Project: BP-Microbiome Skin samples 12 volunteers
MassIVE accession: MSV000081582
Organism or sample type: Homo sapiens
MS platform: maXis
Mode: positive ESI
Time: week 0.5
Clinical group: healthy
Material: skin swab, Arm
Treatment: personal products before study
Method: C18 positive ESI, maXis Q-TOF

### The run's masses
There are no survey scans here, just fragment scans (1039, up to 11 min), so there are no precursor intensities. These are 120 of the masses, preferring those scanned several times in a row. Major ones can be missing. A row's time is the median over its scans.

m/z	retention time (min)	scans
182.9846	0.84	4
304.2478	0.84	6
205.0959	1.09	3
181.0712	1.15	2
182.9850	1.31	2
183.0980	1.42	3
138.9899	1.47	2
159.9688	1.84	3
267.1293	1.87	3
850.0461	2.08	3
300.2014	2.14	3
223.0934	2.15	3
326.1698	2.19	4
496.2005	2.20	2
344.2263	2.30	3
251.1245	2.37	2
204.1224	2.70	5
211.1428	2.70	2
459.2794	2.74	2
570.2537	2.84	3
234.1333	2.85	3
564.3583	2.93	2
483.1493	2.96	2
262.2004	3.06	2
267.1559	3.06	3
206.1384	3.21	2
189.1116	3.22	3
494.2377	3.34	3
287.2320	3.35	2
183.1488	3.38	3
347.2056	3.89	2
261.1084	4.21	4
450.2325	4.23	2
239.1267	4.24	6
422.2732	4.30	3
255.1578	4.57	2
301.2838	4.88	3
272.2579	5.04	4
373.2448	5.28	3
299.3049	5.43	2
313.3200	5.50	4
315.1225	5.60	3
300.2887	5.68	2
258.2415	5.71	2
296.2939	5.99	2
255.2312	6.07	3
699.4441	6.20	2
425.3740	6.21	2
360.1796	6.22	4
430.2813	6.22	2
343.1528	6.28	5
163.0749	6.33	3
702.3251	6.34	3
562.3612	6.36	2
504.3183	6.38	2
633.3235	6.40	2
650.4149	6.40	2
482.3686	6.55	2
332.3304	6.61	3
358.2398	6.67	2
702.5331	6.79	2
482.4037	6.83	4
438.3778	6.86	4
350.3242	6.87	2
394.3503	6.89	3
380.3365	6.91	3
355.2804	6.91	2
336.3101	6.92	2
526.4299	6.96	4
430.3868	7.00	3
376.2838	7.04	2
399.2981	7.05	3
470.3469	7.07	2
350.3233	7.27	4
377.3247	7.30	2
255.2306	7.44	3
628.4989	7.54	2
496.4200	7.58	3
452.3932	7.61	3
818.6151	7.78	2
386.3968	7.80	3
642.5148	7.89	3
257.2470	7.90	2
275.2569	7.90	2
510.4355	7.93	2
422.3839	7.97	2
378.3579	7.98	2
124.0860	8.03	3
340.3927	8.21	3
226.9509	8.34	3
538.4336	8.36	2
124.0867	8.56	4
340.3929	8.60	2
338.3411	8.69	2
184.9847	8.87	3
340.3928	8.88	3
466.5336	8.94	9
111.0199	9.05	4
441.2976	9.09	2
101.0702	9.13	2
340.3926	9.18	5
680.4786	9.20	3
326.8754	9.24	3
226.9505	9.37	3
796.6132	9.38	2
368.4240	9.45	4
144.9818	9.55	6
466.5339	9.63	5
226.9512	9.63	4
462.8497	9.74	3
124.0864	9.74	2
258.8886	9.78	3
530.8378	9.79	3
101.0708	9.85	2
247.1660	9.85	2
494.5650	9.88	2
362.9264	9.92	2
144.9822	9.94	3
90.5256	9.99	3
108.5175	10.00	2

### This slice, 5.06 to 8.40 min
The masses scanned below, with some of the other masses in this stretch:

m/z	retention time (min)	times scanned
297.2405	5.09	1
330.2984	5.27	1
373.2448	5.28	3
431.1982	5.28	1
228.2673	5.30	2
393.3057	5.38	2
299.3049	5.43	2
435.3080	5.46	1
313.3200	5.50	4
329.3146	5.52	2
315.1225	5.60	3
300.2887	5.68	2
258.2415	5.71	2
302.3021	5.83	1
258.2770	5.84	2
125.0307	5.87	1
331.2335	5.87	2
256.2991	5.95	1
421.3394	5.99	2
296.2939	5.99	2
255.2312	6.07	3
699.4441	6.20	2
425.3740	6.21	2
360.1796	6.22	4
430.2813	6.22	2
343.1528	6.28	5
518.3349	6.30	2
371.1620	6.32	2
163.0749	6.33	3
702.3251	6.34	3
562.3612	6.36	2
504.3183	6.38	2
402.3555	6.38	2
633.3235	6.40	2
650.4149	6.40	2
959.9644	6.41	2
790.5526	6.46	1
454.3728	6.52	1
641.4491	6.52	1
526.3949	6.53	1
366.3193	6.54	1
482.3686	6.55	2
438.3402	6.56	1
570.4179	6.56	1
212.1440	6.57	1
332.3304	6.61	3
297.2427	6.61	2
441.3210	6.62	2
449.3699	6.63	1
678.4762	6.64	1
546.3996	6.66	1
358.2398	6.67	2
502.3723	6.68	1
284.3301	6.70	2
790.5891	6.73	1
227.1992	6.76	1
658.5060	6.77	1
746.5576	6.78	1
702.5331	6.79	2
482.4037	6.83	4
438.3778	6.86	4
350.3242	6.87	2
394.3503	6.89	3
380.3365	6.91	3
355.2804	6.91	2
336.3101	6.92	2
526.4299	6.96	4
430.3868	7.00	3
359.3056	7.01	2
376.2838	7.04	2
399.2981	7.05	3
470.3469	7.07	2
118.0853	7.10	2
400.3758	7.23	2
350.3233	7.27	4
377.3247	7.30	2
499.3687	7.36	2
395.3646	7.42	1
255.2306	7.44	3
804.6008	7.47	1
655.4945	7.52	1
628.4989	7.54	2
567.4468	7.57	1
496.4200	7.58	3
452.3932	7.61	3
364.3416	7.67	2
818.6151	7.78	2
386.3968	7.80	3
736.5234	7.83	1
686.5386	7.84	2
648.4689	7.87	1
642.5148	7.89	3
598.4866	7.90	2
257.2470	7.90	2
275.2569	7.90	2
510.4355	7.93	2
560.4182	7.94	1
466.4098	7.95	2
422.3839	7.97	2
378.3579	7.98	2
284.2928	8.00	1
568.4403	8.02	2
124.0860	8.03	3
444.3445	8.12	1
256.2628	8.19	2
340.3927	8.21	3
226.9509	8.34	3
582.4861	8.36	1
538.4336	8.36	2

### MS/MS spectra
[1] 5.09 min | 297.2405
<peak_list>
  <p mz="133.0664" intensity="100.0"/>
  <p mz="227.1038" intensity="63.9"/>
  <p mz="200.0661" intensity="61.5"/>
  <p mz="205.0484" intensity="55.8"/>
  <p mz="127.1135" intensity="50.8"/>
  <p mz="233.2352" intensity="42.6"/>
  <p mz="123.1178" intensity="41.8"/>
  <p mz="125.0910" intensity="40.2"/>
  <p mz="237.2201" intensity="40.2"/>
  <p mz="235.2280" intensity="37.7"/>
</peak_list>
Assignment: Best ion formula, uncertain: C18H33O3+. This scan alone may not settle the call. Some main peaks are unassigned, so the spectrum may be mixed.

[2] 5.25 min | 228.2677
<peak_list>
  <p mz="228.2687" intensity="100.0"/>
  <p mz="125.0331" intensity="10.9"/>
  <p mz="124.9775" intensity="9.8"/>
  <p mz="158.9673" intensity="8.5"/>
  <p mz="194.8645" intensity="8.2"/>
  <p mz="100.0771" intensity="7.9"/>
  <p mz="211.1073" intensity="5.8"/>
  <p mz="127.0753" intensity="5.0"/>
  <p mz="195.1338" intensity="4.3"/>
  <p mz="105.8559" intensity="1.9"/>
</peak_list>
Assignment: Best ion formula, uncertain: C15H34N+. This scan alone may not settle the call.

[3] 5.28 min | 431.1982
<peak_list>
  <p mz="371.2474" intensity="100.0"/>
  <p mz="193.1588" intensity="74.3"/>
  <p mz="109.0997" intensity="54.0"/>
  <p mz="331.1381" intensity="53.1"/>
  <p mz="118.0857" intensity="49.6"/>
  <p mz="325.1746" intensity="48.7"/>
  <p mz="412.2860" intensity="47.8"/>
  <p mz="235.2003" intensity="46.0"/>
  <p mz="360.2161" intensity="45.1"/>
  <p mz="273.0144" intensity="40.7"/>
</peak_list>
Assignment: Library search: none. Formula: undetermined. Low-mass fragments fit 118.0857 C5H12NO2+.

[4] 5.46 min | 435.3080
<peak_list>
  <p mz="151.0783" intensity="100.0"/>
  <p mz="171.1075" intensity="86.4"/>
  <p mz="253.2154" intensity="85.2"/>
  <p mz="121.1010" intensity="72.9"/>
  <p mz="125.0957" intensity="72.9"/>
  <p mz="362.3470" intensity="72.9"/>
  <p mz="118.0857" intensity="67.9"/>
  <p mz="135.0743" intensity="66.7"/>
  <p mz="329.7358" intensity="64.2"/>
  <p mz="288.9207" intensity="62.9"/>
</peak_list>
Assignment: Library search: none. Formula: undetermined. Low-mass fragments fit 121.1010 C9H13+, 118.0857 C5H12NO2+.

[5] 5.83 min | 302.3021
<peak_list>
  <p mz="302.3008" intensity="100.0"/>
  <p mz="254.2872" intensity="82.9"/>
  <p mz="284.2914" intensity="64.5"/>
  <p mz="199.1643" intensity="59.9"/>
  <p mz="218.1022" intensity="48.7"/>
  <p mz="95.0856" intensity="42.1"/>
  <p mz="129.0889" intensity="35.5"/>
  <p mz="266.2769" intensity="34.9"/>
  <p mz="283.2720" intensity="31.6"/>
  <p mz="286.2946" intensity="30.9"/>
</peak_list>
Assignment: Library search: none. Formula: undetermined. Mass differences fit H2O to 284.2914. Low-mass fragments fit 95.0856 C7H11+.

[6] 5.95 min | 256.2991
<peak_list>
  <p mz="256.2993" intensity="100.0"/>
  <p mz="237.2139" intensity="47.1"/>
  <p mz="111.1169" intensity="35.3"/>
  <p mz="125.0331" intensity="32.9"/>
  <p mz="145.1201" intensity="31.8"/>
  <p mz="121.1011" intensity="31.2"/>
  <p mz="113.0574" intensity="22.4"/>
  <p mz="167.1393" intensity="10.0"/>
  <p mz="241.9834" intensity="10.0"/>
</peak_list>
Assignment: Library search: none. Formula: undetermined.

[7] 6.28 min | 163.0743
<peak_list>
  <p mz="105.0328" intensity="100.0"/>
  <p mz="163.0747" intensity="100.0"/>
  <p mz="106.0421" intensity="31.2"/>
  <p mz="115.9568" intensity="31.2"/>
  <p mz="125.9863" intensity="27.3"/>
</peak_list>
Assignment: The ion is C10H11O2+. This scan alone may not settle the call.
Fragment ions: 163.0747 C10H11O2+ precursor; 105.0328 C7H5O+ (C3H6O lost)
Possible structures for C10H10O2 [M+H]+ (probability): 0.40 Benzoylacetone, CC(=O)CC(=O)c1ccccc1; 0.11 Allyl benzoate, C=CCOC(=O)c1ccccc1; 0.49 none of these

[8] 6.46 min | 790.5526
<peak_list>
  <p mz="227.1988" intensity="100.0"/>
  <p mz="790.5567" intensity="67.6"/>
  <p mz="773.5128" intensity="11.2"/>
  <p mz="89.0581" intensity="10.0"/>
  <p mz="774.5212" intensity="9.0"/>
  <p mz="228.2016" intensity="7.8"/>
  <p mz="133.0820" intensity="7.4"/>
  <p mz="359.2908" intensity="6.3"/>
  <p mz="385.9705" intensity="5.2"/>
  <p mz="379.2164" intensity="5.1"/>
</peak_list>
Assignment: Best ion formula, uncertain: C38H80NO15+. This spectrum alone may not be enough to confirm it.
Fragment ions: 790.5567 C38H80NO15+ precursor; 774.5212 C37H76NO15+ (CH4 lost); 359.2908 C24H39O2+; 227.1988 C14H27O2+
Possible structures for C38H76O15 [M+NH4]+ (probability): 0.45 CCCCCCCCCCCC(=O)OCCOCCOCCOCCOCCOCCOCCOCCOCCOCCOCCOCCOCCO; 0.55 none of these

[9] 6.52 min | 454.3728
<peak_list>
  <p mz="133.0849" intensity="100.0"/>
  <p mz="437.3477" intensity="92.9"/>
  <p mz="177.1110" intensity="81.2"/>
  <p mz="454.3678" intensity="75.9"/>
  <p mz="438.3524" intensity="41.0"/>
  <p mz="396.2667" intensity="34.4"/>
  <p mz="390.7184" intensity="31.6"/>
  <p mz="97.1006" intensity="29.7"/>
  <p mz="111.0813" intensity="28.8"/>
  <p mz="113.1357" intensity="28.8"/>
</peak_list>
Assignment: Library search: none. Formula: undetermined. Mass differences fit NH3 to 437.3477. Low-mass fragments fit 111.0813 C7H11O+, 97.1006 C7H13+.

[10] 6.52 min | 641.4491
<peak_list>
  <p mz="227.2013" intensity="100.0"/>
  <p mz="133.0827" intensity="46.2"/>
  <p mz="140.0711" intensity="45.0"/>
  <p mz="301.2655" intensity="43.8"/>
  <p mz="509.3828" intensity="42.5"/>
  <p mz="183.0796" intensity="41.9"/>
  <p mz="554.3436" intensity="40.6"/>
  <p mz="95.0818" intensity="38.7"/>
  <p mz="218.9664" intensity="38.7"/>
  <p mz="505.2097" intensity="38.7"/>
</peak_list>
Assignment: Best ion formula, uncertain: C32H65O12+. Another ion of the same compound would help confirm this. Some main peaks are unassigned, so the spectrum may be mixed.

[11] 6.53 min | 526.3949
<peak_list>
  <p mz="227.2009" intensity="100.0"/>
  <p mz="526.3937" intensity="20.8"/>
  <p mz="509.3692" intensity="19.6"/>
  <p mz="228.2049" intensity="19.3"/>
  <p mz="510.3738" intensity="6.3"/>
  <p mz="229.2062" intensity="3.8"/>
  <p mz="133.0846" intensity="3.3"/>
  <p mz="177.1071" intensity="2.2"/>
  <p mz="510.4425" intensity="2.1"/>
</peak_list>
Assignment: [M+NH4]+ of C26H52O9; probably CCCCCCCCCCCC(=O)OCCOCCOCCOCCOCCOCCOCCO or a near isomer. Class: Fatty Acyls.
Fragment ions: 526.3937 C26H56NO9+ precursor; 509.3692 C26H53O9+ (NH3 lost); 227.2009 C14H27O2+

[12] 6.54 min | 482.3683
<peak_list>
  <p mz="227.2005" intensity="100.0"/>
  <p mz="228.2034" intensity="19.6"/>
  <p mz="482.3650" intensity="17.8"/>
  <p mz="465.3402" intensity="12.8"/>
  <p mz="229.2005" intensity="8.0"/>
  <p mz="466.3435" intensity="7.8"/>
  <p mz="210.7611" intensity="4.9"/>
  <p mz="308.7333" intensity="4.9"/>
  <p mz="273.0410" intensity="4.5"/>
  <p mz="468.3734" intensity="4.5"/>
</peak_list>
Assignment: [M+NH4]+ of C24H48O8; probably CCCCCCCCCCCC(=O)OCCOCCOCCOCCOCCOCCO or a near isomer.
Fragment ions: 482.3650 C24H52NO8+ precursor; 465.3402 C24H49O8+ (NH3 lost); 227.2005 C14H27O2+

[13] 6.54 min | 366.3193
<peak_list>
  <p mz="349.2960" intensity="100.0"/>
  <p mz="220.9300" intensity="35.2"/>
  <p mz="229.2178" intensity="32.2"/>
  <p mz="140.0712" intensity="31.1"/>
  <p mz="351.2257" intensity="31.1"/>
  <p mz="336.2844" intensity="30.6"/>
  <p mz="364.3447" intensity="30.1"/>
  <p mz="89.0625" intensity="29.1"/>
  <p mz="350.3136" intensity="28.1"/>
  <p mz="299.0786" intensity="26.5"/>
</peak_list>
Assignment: The ion is C19H44NO5+. This scan alone may not settle the call. Some main peaks are unassigned, so the spectrum may be mixed.

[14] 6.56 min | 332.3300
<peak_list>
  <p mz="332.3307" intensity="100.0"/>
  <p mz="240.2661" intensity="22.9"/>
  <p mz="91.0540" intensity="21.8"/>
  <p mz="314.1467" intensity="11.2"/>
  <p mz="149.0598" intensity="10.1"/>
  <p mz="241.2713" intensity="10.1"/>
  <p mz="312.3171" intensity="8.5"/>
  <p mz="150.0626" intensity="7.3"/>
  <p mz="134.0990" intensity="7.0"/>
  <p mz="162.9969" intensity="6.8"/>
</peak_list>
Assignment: [M]+ of C23H42N; a weak lead is Benzyl-dimethyl-tetradecylammonium, CCCCCCCCCCCCCC[N+](C)(C)Cc1ccccc1 or something close to it.

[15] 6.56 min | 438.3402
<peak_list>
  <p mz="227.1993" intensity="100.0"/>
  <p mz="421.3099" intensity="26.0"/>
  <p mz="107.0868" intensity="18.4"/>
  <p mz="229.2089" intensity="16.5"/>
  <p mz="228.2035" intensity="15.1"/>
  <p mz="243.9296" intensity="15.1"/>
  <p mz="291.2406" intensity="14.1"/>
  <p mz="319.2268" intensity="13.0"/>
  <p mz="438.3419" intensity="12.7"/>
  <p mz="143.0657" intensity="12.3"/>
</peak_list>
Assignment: The ion is C22H48NO7+. This scan alone may not settle the call.

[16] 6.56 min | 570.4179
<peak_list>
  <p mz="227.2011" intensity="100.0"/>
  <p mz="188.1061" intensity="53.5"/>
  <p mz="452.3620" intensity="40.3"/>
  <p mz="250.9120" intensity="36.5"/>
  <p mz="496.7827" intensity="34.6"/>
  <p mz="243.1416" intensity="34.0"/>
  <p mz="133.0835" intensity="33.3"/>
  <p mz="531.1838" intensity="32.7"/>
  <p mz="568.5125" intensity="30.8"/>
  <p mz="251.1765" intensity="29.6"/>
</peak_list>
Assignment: Best ion formula, uncertain: C28H60NO10+. This scan alone may not settle the call. Some main peaks are unassigned, so the spectrum may be mixed.

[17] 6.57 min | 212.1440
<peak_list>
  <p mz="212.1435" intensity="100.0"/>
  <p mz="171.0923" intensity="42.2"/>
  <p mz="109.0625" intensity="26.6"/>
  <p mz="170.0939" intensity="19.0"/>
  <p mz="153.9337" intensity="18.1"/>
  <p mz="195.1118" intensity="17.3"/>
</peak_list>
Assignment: Best ion formula, uncertain: C15H18N+. This scan alone may not settle the call.

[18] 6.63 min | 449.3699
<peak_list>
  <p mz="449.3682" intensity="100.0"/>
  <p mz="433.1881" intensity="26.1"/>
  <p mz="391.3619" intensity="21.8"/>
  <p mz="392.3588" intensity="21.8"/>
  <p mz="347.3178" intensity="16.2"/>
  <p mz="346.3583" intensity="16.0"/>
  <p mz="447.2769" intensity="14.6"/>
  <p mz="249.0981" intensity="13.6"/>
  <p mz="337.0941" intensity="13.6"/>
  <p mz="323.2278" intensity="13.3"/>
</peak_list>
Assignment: Best ion formula, uncertain: C25H50N2NaO3+. This scan alone may not settle the call.

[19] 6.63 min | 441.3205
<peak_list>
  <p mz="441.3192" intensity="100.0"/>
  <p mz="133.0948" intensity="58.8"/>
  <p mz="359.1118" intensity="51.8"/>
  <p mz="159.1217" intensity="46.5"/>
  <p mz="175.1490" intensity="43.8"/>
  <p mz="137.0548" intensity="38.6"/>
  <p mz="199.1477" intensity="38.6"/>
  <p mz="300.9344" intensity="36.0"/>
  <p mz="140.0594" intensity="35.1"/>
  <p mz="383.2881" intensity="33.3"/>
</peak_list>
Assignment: Best ion formula, uncertain: C25H45O6+. Another ion of the same compound would help confirm this. Some main peaks are unassigned, so the spectrum may be mixed.

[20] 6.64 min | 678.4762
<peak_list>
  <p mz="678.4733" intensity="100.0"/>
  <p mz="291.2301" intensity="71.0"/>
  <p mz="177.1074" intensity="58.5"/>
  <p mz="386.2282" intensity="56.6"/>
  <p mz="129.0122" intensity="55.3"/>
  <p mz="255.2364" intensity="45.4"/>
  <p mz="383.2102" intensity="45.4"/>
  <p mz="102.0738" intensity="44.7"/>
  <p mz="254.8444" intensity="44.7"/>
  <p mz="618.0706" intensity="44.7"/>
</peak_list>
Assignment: Best ion formula, uncertain: C35H68NO11+. This scan alone may not settle the call. Some main peaks are unassigned, so the spectrum may be mixed.

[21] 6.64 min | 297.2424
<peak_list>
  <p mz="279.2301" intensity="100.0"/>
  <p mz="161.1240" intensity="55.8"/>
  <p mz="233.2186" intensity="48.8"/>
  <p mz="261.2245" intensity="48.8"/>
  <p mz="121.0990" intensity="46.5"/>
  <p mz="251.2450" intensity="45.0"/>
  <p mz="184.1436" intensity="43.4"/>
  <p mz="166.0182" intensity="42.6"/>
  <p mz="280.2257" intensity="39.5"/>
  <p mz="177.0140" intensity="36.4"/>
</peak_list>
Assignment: A weak lead: FA 18:2;O, C18H32O3, [M+H]+. Some main peaks are unassigned, so the spectrum may be mixed.

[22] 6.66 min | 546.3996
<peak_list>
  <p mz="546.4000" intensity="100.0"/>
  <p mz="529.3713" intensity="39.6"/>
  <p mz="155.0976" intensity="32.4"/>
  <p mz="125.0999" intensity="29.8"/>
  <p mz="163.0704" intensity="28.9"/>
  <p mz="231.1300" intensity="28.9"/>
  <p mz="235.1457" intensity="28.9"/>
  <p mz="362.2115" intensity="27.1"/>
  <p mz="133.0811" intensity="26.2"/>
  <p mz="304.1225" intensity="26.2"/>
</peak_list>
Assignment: Best ion formula, uncertain: C29H56NO8+. This scan alone may not settle the call. Some main peaks are unassigned, so the spectrum may be mixed.

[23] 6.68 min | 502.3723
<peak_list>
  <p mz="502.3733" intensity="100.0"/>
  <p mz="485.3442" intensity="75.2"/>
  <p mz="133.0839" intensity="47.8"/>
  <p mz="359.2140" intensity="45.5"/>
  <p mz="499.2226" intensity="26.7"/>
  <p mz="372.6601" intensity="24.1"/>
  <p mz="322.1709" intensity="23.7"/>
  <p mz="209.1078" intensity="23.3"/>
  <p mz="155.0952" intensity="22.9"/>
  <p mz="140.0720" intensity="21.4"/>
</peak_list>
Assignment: Best ion formula, uncertain: C27H52NO7+. This scan alone may not settle the call. Some main peaks are unassigned, so the spectrum may be mixed.

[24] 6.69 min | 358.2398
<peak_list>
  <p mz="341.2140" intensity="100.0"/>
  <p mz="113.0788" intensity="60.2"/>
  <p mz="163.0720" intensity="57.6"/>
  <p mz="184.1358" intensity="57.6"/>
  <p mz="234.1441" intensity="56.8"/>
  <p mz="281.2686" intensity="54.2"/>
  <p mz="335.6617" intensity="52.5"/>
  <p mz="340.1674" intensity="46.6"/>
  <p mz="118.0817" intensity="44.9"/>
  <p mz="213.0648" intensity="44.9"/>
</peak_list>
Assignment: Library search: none. Formula: undetermined. Mass differences fit NH3 to 341.2140.

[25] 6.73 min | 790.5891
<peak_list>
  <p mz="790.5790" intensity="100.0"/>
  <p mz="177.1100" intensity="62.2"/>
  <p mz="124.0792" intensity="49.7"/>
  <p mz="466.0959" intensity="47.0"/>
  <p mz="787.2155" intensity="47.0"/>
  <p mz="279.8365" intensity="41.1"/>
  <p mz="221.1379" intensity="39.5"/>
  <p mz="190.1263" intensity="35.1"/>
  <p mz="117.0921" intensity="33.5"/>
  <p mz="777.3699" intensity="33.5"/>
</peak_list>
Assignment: Best ion formula, uncertain: C39H84NO14+. This spectrum alone may not be enough to confirm it. Some main peaks are unassigned, so the spectrum may be mixed.

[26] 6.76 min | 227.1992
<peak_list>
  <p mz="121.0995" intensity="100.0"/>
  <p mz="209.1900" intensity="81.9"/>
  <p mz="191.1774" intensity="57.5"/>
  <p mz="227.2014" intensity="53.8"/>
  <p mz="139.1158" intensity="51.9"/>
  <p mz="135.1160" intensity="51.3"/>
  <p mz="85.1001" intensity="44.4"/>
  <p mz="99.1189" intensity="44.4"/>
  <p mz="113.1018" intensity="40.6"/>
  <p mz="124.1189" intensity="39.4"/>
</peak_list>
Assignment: Best ion formula, uncertain: C14H27O2+. Some main peaks are unassigned, so the spectrum may be mixed.

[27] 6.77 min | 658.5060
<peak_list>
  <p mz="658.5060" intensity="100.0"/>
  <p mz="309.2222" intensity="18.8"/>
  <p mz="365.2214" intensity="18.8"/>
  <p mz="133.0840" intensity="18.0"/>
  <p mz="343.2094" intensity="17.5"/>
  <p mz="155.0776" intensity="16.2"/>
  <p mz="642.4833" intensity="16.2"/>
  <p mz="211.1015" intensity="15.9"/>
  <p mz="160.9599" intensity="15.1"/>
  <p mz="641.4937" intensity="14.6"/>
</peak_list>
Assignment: Best ion formula, uncertain: C33H72NO11+. This scan alone may not settle the call. Some main peaks are unassigned, so the spectrum may be mixed.

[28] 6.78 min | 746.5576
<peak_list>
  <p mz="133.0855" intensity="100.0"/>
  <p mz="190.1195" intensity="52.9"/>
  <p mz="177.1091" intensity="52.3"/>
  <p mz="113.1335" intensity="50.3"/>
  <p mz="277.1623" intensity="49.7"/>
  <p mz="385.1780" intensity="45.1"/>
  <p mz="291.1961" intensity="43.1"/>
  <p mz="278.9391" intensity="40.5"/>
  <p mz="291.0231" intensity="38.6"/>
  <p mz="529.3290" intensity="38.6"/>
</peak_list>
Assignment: Best ion formula, uncertain: C37H80NO13+. This scan alone may not settle the call.

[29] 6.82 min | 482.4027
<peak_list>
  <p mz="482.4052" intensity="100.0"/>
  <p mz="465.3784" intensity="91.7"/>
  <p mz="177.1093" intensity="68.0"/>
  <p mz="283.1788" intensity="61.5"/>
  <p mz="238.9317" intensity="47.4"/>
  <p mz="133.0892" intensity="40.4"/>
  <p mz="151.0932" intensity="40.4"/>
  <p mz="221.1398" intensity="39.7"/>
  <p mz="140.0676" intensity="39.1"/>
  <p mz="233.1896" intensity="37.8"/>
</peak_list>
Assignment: Best ion formula, uncertain: C25H56NO7+. This scan alone may not settle the call. Some main peaks are unassigned, so the spectrum may be mixed.

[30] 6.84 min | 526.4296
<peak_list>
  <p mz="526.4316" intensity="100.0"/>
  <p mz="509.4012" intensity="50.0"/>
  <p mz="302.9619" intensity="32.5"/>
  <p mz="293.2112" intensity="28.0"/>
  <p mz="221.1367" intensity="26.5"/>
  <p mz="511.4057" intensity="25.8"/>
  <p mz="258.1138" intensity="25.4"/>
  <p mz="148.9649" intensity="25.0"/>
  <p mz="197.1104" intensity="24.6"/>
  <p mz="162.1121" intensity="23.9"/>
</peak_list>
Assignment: Best ion formula, uncertain: C27H60NO8+. This scan alone may not settle the call. Some main peaks are unassigned, so the spectrum may be mixed.

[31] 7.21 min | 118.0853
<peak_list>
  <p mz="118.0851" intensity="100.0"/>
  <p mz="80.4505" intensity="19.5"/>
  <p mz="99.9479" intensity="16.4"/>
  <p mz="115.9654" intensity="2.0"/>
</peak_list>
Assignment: The ion is C5H12NO2+. This scan alone may not settle the call.

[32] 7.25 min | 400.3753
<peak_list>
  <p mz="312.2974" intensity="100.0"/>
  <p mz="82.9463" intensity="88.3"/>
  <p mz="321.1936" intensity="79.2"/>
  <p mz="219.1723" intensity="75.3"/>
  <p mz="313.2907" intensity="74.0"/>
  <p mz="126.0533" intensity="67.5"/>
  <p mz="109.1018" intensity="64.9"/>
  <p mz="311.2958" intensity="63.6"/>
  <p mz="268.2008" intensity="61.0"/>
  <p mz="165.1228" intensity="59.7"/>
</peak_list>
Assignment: Best ion formula, uncertain: C24H50NO3+. This scan alone may not settle the call. Some main peaks are unassigned, so the spectrum may be mixed.

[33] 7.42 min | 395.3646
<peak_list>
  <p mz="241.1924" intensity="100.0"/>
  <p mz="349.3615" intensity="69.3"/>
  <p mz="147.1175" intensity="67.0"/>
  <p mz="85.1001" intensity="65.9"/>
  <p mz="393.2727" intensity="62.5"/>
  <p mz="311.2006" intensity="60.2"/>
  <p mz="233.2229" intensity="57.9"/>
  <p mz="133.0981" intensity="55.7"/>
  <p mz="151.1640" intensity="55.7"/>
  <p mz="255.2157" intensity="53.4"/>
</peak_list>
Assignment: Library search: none. Formula: undetermined. Low-mass fragments fit 147.1175 C11H15+, 85.1001 C6H13+.

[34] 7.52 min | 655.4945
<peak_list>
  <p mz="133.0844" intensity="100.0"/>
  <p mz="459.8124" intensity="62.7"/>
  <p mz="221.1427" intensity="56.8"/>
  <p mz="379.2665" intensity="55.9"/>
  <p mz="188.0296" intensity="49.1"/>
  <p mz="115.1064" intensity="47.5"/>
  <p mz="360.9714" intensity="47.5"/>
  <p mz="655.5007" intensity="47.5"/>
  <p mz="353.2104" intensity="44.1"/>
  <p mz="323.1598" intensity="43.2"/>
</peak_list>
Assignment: Best ion formula, uncertain: C34H71O11+. This scan alone may not settle the call. Some main peaks are unassigned, so the spectrum may be mixed.

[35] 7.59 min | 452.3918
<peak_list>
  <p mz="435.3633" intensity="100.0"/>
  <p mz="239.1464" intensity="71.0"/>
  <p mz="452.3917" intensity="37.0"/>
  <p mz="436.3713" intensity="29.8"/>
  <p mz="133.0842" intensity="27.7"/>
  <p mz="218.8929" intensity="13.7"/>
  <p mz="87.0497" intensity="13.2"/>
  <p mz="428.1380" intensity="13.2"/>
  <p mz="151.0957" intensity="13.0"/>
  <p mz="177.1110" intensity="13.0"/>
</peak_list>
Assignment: The ion is C24H54NO6+. This scan alone may not settle the call.

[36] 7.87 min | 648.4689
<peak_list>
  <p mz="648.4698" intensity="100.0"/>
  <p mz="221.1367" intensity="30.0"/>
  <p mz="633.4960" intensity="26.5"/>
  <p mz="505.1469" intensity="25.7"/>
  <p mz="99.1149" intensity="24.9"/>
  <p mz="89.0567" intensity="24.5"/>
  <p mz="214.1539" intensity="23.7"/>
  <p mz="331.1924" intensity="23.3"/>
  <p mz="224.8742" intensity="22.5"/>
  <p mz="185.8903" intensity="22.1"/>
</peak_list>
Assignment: Best ion formula, uncertain: C32H67NNaO10+. Another ion of the same compound would help confirm this.

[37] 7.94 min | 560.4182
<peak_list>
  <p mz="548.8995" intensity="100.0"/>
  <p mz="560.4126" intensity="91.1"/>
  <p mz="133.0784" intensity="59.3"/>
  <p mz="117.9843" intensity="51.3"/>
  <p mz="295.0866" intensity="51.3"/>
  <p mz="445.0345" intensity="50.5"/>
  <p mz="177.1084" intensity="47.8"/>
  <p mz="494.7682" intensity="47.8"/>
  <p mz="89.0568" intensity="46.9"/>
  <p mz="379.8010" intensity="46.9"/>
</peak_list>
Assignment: Best ion formula, uncertain: C28H59NNaO8+. Another ion of the same compound would help confirm this.

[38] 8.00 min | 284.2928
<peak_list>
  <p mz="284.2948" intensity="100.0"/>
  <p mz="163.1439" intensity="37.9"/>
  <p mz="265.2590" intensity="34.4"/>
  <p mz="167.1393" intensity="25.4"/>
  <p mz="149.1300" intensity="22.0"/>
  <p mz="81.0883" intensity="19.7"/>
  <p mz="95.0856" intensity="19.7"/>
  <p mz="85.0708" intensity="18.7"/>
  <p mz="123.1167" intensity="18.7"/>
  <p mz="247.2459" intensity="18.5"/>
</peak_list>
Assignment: Best ion formula, uncertain: C18H38NO+. This scan alone may not settle the call. Some main peaks are unassigned, so the spectrum may be mixed.

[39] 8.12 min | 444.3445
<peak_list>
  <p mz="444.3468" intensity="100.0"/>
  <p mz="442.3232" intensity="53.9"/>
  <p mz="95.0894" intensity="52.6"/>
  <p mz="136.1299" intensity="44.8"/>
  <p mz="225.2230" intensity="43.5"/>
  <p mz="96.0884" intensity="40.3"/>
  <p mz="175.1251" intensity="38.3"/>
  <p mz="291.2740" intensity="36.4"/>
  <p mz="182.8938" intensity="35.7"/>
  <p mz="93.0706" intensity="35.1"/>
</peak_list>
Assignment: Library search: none. Formula: undetermined. Low-mass fragments fit 93.0706 C7H9+.

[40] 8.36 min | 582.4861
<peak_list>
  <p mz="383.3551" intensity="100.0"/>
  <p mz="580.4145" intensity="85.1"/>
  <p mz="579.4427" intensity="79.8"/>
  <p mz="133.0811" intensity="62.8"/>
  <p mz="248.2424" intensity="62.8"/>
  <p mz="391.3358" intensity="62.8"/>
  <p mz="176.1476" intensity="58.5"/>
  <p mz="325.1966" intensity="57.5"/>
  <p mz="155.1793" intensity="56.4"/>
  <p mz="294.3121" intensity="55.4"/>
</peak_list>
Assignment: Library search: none. Formula: undetermined. Low-mass fragments fit 155.1793 C11H23+.

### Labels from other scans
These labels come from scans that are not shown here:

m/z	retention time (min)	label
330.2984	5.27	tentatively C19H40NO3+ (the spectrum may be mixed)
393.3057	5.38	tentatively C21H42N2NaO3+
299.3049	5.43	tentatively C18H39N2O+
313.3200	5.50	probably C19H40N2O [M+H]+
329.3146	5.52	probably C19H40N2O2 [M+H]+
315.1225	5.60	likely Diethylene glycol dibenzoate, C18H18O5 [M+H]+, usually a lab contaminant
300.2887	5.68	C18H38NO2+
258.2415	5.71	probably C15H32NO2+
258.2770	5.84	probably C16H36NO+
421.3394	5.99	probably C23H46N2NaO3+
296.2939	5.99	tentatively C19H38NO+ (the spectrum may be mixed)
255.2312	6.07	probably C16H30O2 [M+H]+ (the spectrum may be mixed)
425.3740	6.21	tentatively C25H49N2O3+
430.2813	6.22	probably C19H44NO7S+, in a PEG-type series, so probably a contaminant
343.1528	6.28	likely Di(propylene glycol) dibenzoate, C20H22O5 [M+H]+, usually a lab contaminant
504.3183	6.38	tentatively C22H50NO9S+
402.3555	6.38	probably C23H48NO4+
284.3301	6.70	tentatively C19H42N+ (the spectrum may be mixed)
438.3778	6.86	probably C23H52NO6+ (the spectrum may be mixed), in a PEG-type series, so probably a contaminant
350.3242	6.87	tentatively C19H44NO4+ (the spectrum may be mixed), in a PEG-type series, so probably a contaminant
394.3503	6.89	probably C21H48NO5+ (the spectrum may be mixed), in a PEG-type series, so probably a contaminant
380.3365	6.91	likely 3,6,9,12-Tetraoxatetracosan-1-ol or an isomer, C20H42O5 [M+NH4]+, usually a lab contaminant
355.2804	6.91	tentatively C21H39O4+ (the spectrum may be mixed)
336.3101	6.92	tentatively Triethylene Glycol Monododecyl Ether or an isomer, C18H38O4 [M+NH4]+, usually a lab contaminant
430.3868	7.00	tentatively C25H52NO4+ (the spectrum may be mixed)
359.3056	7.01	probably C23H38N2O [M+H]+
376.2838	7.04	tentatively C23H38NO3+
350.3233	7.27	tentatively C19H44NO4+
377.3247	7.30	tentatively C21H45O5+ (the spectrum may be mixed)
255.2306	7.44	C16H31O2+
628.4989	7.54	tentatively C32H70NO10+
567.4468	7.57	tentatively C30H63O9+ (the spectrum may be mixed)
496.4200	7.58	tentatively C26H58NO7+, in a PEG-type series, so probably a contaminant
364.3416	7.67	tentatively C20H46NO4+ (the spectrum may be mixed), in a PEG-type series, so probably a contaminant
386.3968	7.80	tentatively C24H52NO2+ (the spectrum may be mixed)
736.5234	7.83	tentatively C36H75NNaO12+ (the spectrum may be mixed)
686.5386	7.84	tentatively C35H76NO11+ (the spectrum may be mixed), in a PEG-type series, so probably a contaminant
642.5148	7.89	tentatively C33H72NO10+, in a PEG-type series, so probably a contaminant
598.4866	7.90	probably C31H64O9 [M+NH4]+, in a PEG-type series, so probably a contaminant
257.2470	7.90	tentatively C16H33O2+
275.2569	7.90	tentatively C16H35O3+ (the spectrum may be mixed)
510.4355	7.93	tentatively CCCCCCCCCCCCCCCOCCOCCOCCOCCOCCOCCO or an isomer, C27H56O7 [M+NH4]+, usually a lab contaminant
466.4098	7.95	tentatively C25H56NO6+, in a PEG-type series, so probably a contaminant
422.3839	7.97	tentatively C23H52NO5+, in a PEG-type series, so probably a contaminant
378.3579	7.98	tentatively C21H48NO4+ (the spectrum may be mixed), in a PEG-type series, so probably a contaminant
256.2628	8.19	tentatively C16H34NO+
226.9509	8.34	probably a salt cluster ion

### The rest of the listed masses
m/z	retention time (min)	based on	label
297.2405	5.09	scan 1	tentatively C18H33O3+ (the spectrum may be mixed)
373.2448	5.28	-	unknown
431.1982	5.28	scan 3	unknown
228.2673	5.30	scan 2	tentatively C15H34N+
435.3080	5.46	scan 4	unknown
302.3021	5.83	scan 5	unknown
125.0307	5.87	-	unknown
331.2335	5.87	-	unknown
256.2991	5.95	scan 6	unknown
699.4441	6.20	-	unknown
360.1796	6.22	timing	probably [M+NH4]+ of the molecule that gives 343.1528 (likely Di(propylene glycol) dibenzoate), usually a lab contaminant
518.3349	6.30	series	probably a PEG-type polymer or detergent, in a series 44.026 Da apart in neutral mass
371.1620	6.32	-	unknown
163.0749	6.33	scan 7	probably C10H11O2+
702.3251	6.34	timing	probably [2M+NH4]+ of the molecule that gives 343.1528 (likely Di(propylene glycol) dibenzoate), usually a lab contaminant
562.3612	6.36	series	probably a PEG-type polymer or detergent, in a series 44.026 Da apart in neutral mass
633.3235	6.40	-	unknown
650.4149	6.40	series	probably a PEG-type polymer or detergent, in a series 44.026 Da apart in neutral mass
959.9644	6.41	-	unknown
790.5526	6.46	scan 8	tentatively C38H80NO15+
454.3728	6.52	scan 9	unknown
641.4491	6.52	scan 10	tentatively C32H65O12+ (the spectrum may be mixed)
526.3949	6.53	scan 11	likely CCCCCCCCCCCC(=O)OCCOCCOCCOCCOCCOCCOCCO or an isomer, C26H52O9 [M+NH4]+, usually a lab contaminant
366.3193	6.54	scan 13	probably C19H44NO5+ (the spectrum may be mixed)
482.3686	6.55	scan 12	likely CCCCCCCCCCCC(=O)OCCOCCOCCOCCOCCOCCO or an isomer, C24H48O8 [M+NH4]+, usually a lab contaminant
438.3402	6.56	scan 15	probably C22H48NO7+
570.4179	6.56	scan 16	tentatively C28H60NO10+ (the spectrum may be mixed)
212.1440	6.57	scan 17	tentatively C15H18N+
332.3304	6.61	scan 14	tentatively Benzyl-dimethyl-tetradecylammonium or an isomer, C23H42N [M]+, usually a lab contaminant
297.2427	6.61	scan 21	tentatively FA 18:2;O, C18H32O3 [M+H]+ (the spectrum may be mixed)
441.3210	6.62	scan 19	tentatively C25H45O6+ (the spectrum may be mixed)
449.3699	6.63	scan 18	tentatively C25H50N2NaO3+
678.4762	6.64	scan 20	tentatively C35H68NO11+ (the spectrum may be mixed)
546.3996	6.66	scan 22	tentatively C29H56NO8+ (the spectrum may be mixed)
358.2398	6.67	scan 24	unknown
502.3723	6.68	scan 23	tentatively C27H52NO7+ (the spectrum may be mixed)
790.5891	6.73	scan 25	tentatively C39H84NO14+ (the spectrum may be mixed), in a PEG-type series, so probably a contaminant
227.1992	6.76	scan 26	tentatively C14H27O2+ (the spectrum may be mixed)
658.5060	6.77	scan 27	tentatively C33H72NO11+ (the spectrum may be mixed), in a PEG-type series, so probably a contaminant
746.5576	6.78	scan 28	tentatively C37H80NO13+, in a PEG-type series, so probably a contaminant
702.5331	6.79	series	probably a PEG-type polymer or detergent, in a series 44.026 Da apart in neutral mass
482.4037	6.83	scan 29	tentatively C25H56NO7+ (the spectrum may be mixed), in a PEG-type series, so probably a contaminant
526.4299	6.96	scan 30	tentatively C27H60NO8+ (the spectrum may be mixed), in a PEG-type series, so probably a contaminant
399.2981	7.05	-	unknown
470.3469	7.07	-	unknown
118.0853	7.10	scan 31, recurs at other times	probably C5H12NO2+ (perhaps background, or a peak's tail)
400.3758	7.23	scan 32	tentatively C24H50NO3+ (the spectrum may be mixed)
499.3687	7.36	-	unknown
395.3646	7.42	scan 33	unknown
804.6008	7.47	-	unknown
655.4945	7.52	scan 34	tentatively C34H71O11+ (the spectrum may be mixed)
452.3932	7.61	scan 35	probably C24H54NO6+, in a PEG-type series, so probably a contaminant
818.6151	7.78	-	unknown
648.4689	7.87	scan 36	tentatively C32H67NNaO10+
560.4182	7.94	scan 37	tentatively C28H59NNaO8+
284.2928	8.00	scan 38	tentatively C18H38NO+ (the spectrum may be mixed)
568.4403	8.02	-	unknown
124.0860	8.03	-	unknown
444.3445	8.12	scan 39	unknown
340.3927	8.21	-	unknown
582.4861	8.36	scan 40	unknown
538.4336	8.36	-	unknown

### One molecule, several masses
- At 6.28 min, 3 masses probably come from one molecule, likely Di(propylene glycol) dibenzoate (C20H22O5), usually a lab contaminant: 343.1528 [M+H]+, 360.1796 [M+NH4]+ and 702.3251 [2M+NH4]+.